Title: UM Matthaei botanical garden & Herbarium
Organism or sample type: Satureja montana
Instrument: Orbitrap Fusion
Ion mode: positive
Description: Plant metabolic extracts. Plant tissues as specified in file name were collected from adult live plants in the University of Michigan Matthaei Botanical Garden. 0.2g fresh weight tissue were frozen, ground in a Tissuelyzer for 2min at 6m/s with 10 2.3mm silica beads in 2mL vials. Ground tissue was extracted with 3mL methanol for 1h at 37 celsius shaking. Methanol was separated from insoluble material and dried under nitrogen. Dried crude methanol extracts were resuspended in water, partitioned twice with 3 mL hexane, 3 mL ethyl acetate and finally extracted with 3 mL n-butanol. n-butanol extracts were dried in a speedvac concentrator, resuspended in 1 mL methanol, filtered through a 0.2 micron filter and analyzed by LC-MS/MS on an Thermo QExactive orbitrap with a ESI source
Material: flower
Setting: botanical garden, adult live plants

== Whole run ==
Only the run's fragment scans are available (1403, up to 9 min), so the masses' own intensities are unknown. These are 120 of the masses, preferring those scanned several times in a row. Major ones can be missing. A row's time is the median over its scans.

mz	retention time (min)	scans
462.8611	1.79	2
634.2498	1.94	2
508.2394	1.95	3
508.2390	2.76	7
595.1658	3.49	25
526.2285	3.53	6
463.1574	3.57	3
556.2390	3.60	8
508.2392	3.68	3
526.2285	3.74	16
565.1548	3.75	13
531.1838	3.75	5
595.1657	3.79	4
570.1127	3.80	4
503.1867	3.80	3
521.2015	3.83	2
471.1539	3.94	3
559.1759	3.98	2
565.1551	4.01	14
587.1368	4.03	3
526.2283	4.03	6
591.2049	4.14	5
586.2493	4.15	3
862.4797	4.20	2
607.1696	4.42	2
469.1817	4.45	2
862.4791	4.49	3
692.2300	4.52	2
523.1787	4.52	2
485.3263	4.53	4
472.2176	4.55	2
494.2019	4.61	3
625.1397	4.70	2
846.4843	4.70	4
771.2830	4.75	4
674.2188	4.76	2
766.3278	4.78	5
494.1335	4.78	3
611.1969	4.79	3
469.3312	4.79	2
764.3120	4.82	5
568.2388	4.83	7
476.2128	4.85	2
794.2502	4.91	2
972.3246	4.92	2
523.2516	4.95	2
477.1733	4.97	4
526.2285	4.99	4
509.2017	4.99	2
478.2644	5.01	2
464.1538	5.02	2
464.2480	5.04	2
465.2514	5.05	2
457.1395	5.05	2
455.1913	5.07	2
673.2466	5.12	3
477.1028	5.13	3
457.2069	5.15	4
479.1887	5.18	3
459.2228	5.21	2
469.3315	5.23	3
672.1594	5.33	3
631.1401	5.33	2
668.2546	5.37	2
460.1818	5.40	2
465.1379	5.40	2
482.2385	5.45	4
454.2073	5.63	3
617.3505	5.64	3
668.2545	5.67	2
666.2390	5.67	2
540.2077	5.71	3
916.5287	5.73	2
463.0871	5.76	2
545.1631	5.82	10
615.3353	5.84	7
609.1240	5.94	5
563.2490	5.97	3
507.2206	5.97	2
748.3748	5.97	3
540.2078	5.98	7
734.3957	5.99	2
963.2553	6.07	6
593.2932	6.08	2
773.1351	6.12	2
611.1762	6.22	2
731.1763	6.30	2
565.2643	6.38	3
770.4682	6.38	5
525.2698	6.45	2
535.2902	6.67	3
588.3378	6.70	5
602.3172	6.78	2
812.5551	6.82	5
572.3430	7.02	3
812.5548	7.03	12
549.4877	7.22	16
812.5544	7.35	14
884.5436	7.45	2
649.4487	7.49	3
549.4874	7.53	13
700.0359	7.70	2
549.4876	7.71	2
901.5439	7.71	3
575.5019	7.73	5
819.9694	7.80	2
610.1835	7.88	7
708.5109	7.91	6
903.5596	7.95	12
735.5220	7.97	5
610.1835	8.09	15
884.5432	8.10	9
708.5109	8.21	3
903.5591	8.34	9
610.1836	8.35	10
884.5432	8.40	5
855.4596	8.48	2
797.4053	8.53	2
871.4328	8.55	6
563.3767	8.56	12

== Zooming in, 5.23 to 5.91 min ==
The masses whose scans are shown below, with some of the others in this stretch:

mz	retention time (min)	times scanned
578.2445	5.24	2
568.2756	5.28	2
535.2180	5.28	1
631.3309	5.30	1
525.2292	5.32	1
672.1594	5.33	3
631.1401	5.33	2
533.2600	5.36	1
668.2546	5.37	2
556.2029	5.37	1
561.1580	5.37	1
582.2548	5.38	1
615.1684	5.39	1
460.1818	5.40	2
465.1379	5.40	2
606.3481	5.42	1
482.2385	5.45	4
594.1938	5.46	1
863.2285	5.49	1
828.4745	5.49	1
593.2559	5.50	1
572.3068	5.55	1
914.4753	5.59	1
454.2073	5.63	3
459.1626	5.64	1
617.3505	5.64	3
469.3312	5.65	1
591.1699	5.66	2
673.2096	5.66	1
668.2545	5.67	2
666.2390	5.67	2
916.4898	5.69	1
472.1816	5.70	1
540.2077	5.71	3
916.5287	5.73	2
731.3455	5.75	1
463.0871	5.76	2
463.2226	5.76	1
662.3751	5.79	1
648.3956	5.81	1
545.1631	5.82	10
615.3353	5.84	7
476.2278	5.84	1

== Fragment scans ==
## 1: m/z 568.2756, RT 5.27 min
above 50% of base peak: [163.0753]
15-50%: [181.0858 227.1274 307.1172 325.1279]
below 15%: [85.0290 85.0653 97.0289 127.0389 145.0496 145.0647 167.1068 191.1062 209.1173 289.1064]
Likely formula C28H38O11 ([M+NH4]+, ion C28H42NO11+).

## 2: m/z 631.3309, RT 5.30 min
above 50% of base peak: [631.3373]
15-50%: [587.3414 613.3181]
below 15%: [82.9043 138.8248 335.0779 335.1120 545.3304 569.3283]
Mass differences fit H2O to 613.3181, CO2 to 587.3414, C3H2O3 to 545.3304.

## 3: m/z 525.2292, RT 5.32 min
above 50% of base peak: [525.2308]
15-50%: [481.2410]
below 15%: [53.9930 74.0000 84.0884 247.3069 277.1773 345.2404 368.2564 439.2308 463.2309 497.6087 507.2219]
Mass differences fit CO2 to 481.2410. Likely formula C24H38O11 ([M+Na]+, ion C24H38NaO11+).

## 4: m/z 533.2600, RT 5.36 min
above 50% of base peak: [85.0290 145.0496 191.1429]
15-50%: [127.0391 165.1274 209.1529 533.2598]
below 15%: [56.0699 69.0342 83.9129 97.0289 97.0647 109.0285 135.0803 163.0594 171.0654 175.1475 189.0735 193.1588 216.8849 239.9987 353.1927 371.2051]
Composition C25H41O12+; not identified further.

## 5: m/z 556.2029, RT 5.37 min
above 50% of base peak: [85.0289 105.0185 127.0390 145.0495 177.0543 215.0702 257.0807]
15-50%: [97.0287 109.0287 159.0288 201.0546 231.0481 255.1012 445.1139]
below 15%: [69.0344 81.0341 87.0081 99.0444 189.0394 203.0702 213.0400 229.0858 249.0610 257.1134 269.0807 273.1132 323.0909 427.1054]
Likely formula C25H30O13 ([M+NH4]+, ion C25H34NO13+).

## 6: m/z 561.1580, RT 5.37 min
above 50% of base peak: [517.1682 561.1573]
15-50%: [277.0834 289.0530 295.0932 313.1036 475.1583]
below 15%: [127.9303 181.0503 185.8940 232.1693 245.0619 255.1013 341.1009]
Comes out with scan 5, and the two masses fit one molecule, C25H30O13, as [M+NH4]+ there and [M+Na]+ here. So this ion is probably C25H30NaO13+.
Chance of each structure for C25H30O13 [M+Na]+:
- COC1CC(OC2OC(COC(=O)CC(=O)O)C(O)C(O)C2O)C2OC=C(c3ccc(O)cc3)C(=O)C2C1 (0.05)
- CC=C1C(=O)OC2C3C(COC4OC(COC(=O)CC(=O)O)C(O)C(O)C4O)=CC(=O)C3=C(C)CC(O)C12 (in silico) (0.05)
- other (0.90)

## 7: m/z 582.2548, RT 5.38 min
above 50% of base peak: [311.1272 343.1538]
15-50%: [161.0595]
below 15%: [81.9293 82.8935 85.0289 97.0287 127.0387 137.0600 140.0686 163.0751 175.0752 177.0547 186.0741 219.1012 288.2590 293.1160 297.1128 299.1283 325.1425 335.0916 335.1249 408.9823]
Likely formula C28H36O12 ([M+NH4]+, ion C28H40NO12+).

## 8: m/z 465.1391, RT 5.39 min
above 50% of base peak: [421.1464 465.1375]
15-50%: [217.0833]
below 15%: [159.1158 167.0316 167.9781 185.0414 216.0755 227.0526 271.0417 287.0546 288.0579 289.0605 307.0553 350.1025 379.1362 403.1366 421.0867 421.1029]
Likely formula C20H26O11 ([M+Na]+, ion C20H26NaO11+).
Chance of each structure for C20H26O11 [M+Na]+:
- CC=Cc1cc(OC)c(OC2OC(COC(=O)CC(=O)O)C(O)C(O)C2O)c(OC)c1 (in silico) (0.18)
- other (0.82)

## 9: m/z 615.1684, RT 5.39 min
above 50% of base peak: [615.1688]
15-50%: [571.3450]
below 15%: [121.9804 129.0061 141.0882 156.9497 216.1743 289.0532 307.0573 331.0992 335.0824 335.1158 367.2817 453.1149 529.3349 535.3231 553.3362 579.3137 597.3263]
Mass differences fit C6H10O5 to 453.1149. Tentative composition C28H32NaO14+.

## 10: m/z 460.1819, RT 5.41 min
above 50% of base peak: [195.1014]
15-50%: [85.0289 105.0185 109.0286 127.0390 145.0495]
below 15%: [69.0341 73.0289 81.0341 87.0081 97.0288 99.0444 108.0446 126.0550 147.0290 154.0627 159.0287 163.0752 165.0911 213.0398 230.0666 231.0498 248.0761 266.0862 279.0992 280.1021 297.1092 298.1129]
Elutes with scan 8, and the two masses fit one molecule, C20H26O11, as [M+Na]+ there and [M+NH4]+ here. That would make the ion C20H30NO11+.
Chance of each structure for C20H26O11 [M+NH4]+:
- C=CCc1cc(OC)c(OC2OC(COC(=O)CC(=O)O)C(O)C(O)C2O)c(OC)c1 (in silico) (0.11)
- other (0.89)

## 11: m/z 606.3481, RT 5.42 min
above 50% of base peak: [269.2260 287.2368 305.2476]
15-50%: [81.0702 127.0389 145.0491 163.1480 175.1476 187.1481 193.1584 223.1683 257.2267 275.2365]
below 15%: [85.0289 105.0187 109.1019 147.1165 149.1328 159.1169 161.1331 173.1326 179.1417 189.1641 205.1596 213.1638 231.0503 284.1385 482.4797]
Likely formula C29H48O12 ([M+NH4]+, ion C29H52NO12+). Likely class: Prenol lipids.

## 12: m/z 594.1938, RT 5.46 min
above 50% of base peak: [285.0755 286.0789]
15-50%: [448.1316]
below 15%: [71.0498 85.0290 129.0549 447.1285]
By mass alone: 85.0290 C4H5O2+. Candidate ion formulas, none certain: C24H37NO14P+ 0.19; C29H33NNaO11+ 0.16.

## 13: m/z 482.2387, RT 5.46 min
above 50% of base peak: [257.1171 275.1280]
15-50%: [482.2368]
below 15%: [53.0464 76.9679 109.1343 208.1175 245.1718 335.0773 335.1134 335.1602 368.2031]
Tentative composition C24H36NO9+. A better scan would help confirm this.

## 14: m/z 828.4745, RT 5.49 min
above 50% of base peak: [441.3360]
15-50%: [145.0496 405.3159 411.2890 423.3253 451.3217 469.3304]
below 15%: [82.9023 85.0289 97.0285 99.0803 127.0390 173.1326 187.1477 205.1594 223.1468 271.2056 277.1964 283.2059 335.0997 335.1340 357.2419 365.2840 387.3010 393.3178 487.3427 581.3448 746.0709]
Likely formula C42H66O15 ([M+NH4]+, ion C42H70NO15+).

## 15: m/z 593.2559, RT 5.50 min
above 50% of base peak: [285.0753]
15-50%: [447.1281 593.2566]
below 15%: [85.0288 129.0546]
Likely formula C28H42O12 ([M+Na]+, ion C28H42NaO12+). A better scan would help confirm this.

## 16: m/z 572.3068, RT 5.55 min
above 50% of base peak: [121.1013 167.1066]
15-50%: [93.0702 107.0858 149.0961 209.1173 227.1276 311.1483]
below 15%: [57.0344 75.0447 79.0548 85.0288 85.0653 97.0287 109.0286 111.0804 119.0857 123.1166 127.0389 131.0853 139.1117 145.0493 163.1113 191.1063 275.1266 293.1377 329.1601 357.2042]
Likely formula C28H42O11 ([M+NH4]+, ion C28H46NO11+).

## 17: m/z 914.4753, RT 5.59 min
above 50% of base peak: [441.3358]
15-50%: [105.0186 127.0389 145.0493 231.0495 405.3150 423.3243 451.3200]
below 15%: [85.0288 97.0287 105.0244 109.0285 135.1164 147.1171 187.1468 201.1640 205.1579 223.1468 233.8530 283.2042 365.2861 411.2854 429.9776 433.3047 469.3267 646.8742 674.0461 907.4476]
Likely formula C45H68O18 ([M+NH4]+, ion C45H72NO18+).

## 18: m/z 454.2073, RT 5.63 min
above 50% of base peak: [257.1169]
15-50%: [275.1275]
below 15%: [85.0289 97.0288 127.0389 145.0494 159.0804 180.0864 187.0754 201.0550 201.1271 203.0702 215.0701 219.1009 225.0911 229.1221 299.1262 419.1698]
Likely formula C22H28O9 ([M+NH4]+, ion C22H32NO9+).

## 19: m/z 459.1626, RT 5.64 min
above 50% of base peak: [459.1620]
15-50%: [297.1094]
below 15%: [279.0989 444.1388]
Elutes with scan 18, and the two masses fit one molecule, C22H28O9, as [M+NH4]+ there and [M+Na]+ here. The ion is then C22H28NaO9+.

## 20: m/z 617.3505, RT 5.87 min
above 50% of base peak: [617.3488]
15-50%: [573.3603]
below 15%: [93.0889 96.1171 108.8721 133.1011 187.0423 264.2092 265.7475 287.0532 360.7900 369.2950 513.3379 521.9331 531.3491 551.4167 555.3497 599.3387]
Mass differences fit H2O to 599.3387, CO2 to 573.3603, C3H2O3 to 531.3491. Likely formula C29H54O12 ([M+Na]+, ion C29H54NaO12+).

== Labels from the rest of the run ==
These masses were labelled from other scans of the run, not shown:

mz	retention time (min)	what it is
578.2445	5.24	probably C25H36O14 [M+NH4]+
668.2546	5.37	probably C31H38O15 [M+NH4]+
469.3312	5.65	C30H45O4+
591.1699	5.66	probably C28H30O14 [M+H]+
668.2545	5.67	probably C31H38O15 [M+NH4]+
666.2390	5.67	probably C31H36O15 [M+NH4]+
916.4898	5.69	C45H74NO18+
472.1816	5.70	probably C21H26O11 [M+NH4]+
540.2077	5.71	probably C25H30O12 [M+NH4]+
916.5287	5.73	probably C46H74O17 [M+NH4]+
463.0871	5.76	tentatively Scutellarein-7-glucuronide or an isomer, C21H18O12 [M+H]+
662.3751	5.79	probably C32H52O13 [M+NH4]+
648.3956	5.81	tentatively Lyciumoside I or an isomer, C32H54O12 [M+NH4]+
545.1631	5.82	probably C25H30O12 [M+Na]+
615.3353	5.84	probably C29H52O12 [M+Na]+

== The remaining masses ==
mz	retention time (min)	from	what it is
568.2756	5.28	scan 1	probably C28H38O11 [M+NH4]+
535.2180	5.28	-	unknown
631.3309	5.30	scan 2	unknown
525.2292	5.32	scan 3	probably C24H38O11 [M+Na]+
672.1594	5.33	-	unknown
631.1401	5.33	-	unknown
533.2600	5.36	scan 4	C25H41O12+
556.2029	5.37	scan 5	probably C25H30O13 [M+NH4]+
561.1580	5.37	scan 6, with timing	probably [M+Na]+ of the molecule that gives 556.2029 (C25H30O13)
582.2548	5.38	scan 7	probably C28H36O12 [M+NH4]+
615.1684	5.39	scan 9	tentatively C28H32NaO14+
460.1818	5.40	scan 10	probably C20H26O11 [M+NH4]+
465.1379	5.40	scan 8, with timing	probably [M+Na]+ of the molecule that gives 460.1818 (C20H26O11)
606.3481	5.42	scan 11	probably C29H48O12 [M+NH4]+
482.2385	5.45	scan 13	tentatively C24H36NO9+
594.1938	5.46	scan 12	unknown
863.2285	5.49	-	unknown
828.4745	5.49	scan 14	probably C42H66O15 [M+NH4]+
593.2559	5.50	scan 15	probably C28H42O12 [M+Na]+
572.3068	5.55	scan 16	probably C28H42O11 [M+NH4]+
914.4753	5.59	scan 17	probably C45H68O18 [M+NH4]+
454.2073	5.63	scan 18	probably C22H28O9 [M+NH4]+
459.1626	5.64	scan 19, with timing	probably [M+Na]+ of the molecule that gives 454.2073 (C22H28O9)
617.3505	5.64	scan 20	probably C29H54O12 [M+Na]+
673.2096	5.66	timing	probably [M+Na]+ of the molecule that gives 668.2545 (C31H38O15)
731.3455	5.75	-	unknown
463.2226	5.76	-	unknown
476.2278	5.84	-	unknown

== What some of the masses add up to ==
- At 5.37 min, 2 masses probably come from one molecule, C25H30O13: 556.2029 [M+NH4]+ and 561.1580 [M+Na]+.
- At 5.40 min, 2 masses probably come from one molecule, C20H26O11: 460.1818 [M+NH4]+ and 465.1379 [M+Na]+.
- At 5.63 min, 2 masses probably come from one molecule, C22H28O9: 454.2073 [M+NH4]+ and 459.1626 [M+Na]+.
- At 5.67 min, 2 masses probably come from one molecule, C31H38O15: 668.2545 [M+NH4]+ and 673.2096 [M+Na]+.